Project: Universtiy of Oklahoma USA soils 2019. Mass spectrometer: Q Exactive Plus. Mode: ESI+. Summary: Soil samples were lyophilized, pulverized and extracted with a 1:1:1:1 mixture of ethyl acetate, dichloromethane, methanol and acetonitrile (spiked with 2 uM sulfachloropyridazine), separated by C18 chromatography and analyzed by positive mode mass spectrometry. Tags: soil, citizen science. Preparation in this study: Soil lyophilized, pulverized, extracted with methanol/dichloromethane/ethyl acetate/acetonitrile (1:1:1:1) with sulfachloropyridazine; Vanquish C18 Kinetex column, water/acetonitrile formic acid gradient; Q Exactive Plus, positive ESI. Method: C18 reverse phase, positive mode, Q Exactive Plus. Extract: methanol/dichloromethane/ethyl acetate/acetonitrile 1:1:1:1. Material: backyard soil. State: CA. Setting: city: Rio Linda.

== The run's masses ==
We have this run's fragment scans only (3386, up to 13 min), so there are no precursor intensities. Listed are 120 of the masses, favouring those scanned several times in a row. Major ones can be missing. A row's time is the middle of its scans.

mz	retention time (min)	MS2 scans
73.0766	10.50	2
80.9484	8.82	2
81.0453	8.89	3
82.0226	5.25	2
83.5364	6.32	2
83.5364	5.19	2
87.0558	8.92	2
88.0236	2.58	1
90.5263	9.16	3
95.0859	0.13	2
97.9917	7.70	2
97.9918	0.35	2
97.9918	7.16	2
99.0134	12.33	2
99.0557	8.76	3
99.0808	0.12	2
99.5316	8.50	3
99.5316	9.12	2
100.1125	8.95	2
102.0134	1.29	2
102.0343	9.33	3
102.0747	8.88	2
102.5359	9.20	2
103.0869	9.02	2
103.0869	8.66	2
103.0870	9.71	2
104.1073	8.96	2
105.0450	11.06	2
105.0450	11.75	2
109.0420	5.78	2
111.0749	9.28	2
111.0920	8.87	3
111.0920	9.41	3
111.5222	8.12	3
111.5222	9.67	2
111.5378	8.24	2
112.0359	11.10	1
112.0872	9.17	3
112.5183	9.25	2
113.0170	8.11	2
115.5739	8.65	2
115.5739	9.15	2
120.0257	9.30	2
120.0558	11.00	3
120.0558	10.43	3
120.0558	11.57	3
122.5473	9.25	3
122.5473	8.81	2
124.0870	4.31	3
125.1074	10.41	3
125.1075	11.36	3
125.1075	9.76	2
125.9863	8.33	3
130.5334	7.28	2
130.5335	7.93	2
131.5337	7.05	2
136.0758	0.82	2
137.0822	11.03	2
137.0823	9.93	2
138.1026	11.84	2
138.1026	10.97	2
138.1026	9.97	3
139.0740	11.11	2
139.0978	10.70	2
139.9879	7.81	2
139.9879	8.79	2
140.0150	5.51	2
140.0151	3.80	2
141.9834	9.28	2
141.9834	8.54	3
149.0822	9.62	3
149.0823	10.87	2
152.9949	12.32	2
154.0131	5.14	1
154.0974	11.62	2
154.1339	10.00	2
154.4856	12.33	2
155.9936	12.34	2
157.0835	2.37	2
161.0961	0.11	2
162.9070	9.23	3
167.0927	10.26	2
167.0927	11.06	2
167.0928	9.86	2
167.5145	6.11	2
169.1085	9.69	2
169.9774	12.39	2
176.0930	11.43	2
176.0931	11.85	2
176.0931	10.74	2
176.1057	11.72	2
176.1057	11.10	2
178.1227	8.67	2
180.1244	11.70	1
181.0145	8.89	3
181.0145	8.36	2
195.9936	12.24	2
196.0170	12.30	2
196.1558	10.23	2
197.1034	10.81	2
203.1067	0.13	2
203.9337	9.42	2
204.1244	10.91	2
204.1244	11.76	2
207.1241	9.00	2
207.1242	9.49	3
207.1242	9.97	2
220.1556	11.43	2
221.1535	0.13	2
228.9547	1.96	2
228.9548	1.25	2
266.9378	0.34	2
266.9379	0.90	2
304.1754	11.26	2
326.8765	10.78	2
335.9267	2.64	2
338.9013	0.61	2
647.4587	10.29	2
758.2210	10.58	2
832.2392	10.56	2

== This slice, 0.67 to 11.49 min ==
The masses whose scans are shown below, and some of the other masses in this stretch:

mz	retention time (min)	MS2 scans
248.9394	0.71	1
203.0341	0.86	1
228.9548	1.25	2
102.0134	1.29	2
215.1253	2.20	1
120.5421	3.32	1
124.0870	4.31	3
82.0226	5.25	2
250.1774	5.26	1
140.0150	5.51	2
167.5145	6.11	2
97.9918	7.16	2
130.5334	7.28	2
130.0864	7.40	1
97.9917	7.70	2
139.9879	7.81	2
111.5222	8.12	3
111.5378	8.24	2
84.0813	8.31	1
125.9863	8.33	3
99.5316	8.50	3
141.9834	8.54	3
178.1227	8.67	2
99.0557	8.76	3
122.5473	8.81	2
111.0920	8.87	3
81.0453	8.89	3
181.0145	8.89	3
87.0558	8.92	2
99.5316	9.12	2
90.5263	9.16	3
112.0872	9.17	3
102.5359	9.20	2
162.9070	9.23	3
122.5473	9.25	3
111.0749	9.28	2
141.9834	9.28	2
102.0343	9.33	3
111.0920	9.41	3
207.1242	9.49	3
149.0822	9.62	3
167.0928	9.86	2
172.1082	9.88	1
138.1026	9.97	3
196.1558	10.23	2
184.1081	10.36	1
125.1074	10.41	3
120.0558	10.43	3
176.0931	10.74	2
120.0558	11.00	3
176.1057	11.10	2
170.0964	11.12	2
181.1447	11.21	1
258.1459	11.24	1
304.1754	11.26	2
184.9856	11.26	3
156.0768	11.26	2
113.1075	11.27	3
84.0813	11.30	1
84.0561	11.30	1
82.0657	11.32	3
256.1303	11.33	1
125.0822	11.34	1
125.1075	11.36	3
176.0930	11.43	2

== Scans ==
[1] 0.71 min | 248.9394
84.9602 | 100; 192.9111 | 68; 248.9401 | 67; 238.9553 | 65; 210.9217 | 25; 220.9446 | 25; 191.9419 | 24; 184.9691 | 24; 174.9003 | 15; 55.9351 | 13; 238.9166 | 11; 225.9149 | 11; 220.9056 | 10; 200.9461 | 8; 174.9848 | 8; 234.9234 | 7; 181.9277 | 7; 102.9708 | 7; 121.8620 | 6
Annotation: Likely inorganic or metal-containing ion. (p = 0.65)

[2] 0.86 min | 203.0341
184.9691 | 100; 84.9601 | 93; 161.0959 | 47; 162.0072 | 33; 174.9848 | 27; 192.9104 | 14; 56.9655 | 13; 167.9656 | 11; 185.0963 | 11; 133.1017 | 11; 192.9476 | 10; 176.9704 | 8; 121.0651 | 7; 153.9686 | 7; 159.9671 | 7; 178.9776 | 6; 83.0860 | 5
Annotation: Likely inorganic or metal-containing ion. (p = 0.80)

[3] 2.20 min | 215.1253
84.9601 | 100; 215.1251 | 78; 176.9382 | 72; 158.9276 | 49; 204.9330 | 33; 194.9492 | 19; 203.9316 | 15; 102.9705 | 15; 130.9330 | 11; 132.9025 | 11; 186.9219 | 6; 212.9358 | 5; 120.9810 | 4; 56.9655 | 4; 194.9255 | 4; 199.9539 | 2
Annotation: Likely inorganic or metal-containing ion. (p = 0.80)

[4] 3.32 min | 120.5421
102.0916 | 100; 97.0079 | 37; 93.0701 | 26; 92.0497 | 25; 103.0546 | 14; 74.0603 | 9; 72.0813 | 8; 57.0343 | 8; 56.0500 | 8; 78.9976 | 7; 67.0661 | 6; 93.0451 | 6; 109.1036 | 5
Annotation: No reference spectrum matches. No formula scored well.

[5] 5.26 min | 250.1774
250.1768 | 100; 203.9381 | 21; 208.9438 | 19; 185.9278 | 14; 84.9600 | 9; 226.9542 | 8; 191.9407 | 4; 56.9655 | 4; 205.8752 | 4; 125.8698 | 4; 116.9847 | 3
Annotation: Likely inorganic or metal-containing ion. (p = 0.80)

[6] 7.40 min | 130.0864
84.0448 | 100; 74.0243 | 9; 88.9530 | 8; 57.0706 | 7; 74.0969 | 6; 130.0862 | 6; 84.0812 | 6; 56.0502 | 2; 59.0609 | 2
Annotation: Ion formula C6H12NO2+; adduct and structure open. (p = 1.00).
Peaks:
  130.0862: precursor
  84.0812: C5H10N+ (CH2O2 lost)
  84.0448: C4H6NO+ (C2H6O lost)
  74.0969: C4H12N+ (C2O2 lost)
  74.0243: C2H4NO2+ (C4H8 lost)
  57.0706: C4H9+ (C2H3NO2 lost)

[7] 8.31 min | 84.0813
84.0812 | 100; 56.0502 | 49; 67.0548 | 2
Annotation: Ion formula C5H10N+; adduct and structure open. (p = 0.91).
Structure candidates for C5H9N [M+H]+, most likely first:
  Pentanenitrile, CCCCC#N, p=0.16
  2-methyl-3-methylideneazetidine, C=C1CNC1C, p=0.04
  not listed, p=0.80
Peaks:
  84.0812: precursor
  67.0548: C5H7+ (NH3 lost)
  56.0502: C3H6N+ (C2H4 lost)

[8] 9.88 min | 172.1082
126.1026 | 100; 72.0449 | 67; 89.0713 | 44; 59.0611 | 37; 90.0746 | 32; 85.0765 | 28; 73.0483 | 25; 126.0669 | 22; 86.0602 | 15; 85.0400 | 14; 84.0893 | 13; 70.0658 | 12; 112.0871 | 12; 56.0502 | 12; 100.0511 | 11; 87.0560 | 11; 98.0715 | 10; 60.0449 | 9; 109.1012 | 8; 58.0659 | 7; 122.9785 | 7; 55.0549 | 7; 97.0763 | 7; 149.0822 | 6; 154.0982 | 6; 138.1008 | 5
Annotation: Ion C7H14N3O2+, likely [M+H]+ of C7H13N3O2; structure open. (p = 0.81).
Peaks:
  154.0982: C7H12N3O+ (H2O lost)
  126.1026: C6H12N3+ (CH2O2 lost)
  126.0669: C5H8N3O+ (C2H6O lost)
  112.0871: C5H10N3+ (C2H4O2 lost)
  100.0511: C3H6N3O+ (C4H8O lost)
  98.0715: C4H8N3+ (C3H6O2 lost)
  97.0763: C5H9N2+ (C2H5NO2 lost)
  89.0713: C3H9N2O+ (C4H5NO lost)
  87.0560: C3H7N2O+ (C4H7NO lost)
  86.0602: C4H8NO+ (C3H6N2O lost)
  85.0765: C4H9N2+ (C3H5NO2 lost)
  85.0400: C3H5N2O+ (C4H9NO lost)
  72.0449: C3H6NO+
  70.0658: C4H8N+
  60.0449: C2H6NO+
  59.0611: C2H7N2+
  58.0659: C3H8N+
  56.0502: C3H6N+
  55.0549: C4H7+

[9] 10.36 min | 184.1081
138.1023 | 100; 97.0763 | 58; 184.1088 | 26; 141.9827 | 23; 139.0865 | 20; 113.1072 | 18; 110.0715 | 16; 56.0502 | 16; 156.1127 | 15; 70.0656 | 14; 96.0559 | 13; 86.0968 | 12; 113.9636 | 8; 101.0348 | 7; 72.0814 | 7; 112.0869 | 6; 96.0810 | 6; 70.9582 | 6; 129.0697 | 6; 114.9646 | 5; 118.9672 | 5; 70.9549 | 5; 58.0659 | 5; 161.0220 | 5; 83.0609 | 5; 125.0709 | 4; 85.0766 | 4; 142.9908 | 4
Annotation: Ion C8H14N3O2+, likely [M+H]+ of C8H13N3O2; structure open. (p = 0.81).
Peaks:
  184.1088: precursor
  156.1127: C7H14N3O+ (CO lost)
  139.0865: C7H11N2O+ (CH3NO lost)
  138.1023: C7H12N3+ (CH2O2 lost)
  113.1072: C6H13N2+ (C2HNO2 lost)
  112.0869: C5H10N3+ (C3H4O2 lost)
  110.0715: C5H8N3+ (C3H6O2 lost)
  101.0348: C3H5N2O2+ (C5H9N lost)
  97.0763: C5H9N2+ (C3H5NO2 lost)
  96.0810: C6H10N+ (C2H4N2O2 lost)
  96.0559: C4H6N3+ (C4H8O2 lost)
  86.0968: C5H12N+ (C3H2N2O2 lost)
  83.0609: C4H7N2+
  72.0814: C4H10N+
  70.0656: C4H8N+
  58.0659: C3H8N+
  56.0502: C3H6N+

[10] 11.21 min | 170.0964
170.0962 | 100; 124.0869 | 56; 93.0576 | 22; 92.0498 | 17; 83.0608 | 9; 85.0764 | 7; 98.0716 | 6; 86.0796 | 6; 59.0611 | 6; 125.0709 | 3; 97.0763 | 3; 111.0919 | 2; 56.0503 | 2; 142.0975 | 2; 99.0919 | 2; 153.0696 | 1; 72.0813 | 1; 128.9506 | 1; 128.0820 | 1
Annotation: Ion formula C12H12N+; adduct and structure open.

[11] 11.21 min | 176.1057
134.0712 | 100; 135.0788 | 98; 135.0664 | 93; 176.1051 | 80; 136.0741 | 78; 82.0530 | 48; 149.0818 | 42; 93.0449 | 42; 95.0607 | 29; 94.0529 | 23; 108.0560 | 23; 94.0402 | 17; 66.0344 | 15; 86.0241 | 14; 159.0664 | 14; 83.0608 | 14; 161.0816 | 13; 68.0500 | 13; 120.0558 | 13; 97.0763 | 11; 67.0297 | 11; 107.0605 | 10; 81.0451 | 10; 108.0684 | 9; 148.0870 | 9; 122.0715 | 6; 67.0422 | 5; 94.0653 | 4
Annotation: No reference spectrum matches. No formula scored well. Low-mass fragments fit 148.0870 C8H10N3+, 134.0712 C7H8N3+, 122.0715 C6H8N3+, 120.0558 C6H6N3+, 108.0560 C5H6N3+, 107.0605 C6H7N2+, 68.0500 C4H6N+, 66.0344 C4H4N+.

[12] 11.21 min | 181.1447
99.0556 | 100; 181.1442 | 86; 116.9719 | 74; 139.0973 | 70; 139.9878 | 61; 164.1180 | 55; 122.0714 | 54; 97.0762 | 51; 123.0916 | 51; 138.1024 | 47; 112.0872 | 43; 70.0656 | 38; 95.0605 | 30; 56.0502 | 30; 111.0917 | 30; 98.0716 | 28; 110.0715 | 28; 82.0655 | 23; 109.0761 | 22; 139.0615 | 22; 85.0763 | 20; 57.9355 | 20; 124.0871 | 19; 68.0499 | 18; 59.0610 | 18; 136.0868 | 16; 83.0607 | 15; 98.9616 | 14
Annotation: Tentative composition C9H17N4+. (p = 0.68).
Peaks:
  181.1442: precursor
  164.1180: C9H14N3+ (NH3 lost)
  139.0973: C6H11N4+ (C3H6 lost)
  138.1024: C7H12N3+ (C2H5N lost)
  136.0868: C7H10N3+ (C2H7N lost)
  124.0871: C6H10N3+ (C3H7N lost)
  123.0916: C7H11N2+ (C2H6N2 lost)
  122.0714: C6H8N3+ (C3H9N lost)
  112.0872: C5H10N3+ (C4H7N lost)
  111.0917: C6H11N2+ (C3H6N2 lost)
  110.0715: C5H8N3+ (C4H9N lost)
  109.0761: C6H9N2+ (C3H8N2 lost)
  98.0716: C4H8N3+ (C5H9N lost)
  97.0762: C5H9N2+ (C4H8N2 lost)
  95.0605: C5H7N2+ (C4H10N2 lost)
  85.0763: C4H9N2+ (C5H8N2 lost)
  83.0607: C4H7N2+ (C5H10N2 lost)
  82.0655: C5H8N+ (C4H9N3 lost)
  70.0656: C4H8N+
  68.0499: C4H6N+
  59.0610: C2H7N2+
  56.0502: C3H6N+

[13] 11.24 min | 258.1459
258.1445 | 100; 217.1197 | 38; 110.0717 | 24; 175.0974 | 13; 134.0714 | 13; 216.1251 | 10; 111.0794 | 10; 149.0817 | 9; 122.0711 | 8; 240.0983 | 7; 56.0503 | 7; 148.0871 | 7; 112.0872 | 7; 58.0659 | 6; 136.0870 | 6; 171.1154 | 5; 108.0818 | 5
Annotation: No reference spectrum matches. Candidate ion formulas, none certain: C12H16N7+, score 0.21. Neutral losses: C6H10O4 to 112.0872. Low-mass fragments fit 136.0870 C7H10N3+, 122.0711 C6H8N3+, 112.0872 C5H10N3+, 110.0717 C5H8N3+, 58.0659 C3H8N+.

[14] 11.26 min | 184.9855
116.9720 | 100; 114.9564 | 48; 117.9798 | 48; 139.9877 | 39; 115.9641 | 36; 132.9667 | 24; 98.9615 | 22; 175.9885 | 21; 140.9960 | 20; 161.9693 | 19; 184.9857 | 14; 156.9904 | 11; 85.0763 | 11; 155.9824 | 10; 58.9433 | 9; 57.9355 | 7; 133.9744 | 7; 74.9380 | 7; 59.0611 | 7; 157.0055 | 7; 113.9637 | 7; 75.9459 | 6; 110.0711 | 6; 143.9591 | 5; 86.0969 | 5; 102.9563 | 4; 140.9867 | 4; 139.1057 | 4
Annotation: Likely inorganic or metal-containing ion. (p = 0.80)

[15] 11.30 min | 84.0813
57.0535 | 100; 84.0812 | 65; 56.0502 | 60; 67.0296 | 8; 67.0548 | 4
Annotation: Ion C5H10N+, likely [M+H]+ of C5H9N; structure open.

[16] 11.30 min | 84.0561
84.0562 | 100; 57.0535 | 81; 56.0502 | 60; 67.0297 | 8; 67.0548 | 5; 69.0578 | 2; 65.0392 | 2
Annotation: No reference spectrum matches. No formula scored well. Low-mass fragments fit 67.0548 C5H7+, 67.0297 C3H3N2+, 56.0502 C3H6N+.

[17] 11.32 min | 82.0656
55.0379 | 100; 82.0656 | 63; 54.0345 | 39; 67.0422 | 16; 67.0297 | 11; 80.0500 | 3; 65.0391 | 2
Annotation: Ion C5H8N+, likely [M+H]+ of C5H7N; structure open.

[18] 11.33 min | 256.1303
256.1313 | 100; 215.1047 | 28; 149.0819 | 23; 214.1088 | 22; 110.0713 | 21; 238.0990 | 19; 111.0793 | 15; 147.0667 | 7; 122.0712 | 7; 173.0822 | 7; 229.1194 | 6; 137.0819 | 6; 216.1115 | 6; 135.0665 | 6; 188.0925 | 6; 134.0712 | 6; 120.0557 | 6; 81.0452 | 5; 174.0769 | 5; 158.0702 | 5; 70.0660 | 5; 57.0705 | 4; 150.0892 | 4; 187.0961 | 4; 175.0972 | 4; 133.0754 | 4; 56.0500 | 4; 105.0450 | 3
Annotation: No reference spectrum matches. No formula scored well. Neutral losses: HCN to 229.1194, C6H10O4 to 110.0713. Low-mass fragments fit 147.0667 C7H7N4+, 135.0665 C6H7N4+, 134.0712 C7H8N3+, 122.0712 C6H8N3+, 120.0557 C6H6N3+, 110.0713 C5H8N3+, 105.0450 C6H5N2+, 81.0452 C4H5N2+, 57.0705 C4H9+, 56.0500 C3H6N+.

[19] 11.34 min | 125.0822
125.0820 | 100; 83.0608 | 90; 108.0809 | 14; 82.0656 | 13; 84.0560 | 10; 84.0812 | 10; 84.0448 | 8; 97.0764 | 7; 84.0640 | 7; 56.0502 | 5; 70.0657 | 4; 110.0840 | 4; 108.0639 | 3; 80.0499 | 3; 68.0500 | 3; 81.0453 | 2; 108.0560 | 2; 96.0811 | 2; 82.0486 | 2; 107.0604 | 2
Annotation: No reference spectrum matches. Candidate ion formulas, none certain: C5H9N4+, score 0.79. Top candidate: [M+H]+ of C5H8N4. Under C5H9N4+: fragments: 84.0560 C3H6N3+, 83.0608 C4H7N2+, 70.0657 C4H8N+, 56.0502 C3H6N+.

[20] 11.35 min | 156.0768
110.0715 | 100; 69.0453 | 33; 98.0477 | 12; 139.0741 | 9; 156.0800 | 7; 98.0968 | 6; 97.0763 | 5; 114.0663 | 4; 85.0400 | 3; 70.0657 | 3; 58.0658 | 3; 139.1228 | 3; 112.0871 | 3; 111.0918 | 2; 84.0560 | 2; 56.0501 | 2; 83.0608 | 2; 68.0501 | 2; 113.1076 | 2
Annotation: [M+H]+ of C6H9N3O2, probably histidine, NC(Cc1c[nH]cn1)C(=O)O. (p = 0.77).
Structure candidates for C6H9N3O2 [M+H]+, most likely first:
  histidine, NC(Cc1c[nH]cn1)C(=O)O, p=0.77
  not listed, p=0.23
Peaks:
  114.0663: C4H8N3O+ (C2H2O lost)
  110.0715: C5H8N3+ histidine immonium
  97.0763: C5H9N2+ (CHNO2 lost)
  69.0453: C3H5N2+ (C3H5NO2 lost)

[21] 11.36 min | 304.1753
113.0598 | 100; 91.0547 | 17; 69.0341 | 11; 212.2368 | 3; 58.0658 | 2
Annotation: [M+NH4]+ of C14H22O6, probably C=C(C)C(=O)OCCOCCOCCOC(=O)C(=C)C. (p = 0.75).
Structure candidates for C14H22O6 [M+NH4]+, most likely first:
  C=C(C)C(=O)OCCOCCOCCOC(=O)C(=C)C, p=0.75
  not listed, p=0.25
Peaks:
  113.0598: C6H9O2+ (*CCOC(=O)C(=C)C)
  91.0547: C7H7+
  69.0341: C4H5O+ (*C(=O)C(=C)C)

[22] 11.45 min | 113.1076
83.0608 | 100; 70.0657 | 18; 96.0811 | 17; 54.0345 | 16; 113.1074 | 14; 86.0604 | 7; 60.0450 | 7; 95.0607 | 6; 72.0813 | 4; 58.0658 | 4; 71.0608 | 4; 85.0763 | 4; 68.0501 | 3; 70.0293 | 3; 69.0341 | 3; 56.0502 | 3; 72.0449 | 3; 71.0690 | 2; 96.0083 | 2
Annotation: Ion C6H13N2+, likely [M+H]+ of C6H12N2; structure open. (p = 0.87).
Peaks:
  113.1074: precursor
  96.0811: C6H10N+ (NH3 lost)
  83.0608: C4H7N2+ (C2H6 lost)
  72.0813: C4H10N+ (C2H3N lost)
  70.0657: C4H8N+ (C2H5N lost)
  54.0345: C3H4N+ (C3H9N lost)

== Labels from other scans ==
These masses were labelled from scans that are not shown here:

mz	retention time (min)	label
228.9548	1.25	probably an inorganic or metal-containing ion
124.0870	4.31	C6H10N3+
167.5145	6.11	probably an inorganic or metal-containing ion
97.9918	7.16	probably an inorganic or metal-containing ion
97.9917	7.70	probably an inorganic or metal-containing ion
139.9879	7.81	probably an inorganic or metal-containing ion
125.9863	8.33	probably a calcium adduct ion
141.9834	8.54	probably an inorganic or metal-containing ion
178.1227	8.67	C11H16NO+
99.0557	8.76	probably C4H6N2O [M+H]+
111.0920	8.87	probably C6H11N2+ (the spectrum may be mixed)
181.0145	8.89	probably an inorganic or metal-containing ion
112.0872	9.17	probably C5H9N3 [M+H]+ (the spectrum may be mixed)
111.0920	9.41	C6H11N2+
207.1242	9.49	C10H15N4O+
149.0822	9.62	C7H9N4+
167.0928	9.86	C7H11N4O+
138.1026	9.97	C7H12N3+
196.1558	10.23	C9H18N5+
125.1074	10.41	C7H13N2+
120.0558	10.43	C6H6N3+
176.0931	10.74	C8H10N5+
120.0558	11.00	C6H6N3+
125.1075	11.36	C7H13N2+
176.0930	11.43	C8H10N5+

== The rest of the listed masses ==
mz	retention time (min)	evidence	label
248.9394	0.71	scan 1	probably an inorganic or metal-containing ion
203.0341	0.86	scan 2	probably an inorganic or metal-containing ion
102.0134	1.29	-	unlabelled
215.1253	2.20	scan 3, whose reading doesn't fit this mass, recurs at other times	unlabelled (perhaps background, or a peak's tail)
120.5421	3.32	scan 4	unlabelled
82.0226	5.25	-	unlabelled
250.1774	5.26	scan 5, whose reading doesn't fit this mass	unlabelled
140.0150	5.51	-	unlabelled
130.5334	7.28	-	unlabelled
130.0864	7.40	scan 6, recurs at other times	C6H12NO2+ (perhaps background, or a peak's tail)
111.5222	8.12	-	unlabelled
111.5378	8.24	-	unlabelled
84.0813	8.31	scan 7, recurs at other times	C5H10N+ (perhaps background, or a peak's tail)
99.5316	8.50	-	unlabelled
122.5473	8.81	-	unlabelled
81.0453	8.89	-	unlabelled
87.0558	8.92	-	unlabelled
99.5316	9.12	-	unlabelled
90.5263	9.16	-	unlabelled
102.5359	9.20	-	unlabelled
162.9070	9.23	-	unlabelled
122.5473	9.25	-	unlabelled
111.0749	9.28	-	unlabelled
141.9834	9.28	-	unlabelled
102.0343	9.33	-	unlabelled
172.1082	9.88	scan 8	probably C7H13N3O2 [M+H]+
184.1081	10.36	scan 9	probably C8H13N3O2 [M+H]+
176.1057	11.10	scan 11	unlabelled
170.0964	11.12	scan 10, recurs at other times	probably C12H12N+ (perhaps background, or a peak's tail)
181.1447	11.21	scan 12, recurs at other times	tentatively C9H17N4+ (perhaps background, or a peak's tail)
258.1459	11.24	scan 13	unlabelled
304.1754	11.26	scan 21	likely C=C(C)C(=O)OCCOCCOCCOC(=O)C(=C)C, C14H22O6 [M+NH4]+, usually a lab contaminant
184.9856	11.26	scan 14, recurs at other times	probably an inorganic or metal-containing ion (perhaps background, or a peak's tail)
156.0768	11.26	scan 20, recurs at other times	likely histidine, C6H9N3O2 [M+H]+ (perhaps background, or a peak's tail)
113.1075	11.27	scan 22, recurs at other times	probably C6H12N2 [M+H]+ (perhaps background, or a peak's tail)
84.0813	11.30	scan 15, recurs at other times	probably C5H9N [M+H]+ (perhaps background, or a peak's tail)
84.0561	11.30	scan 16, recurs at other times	unlabelled (perhaps background, or a peak's tail)
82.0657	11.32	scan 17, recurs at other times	probably C5H7N [M+H]+ (perhaps background, or a peak's tail)
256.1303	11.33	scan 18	unlabelled
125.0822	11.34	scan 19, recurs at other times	unlabelled (perhaps background, or a peak's tail)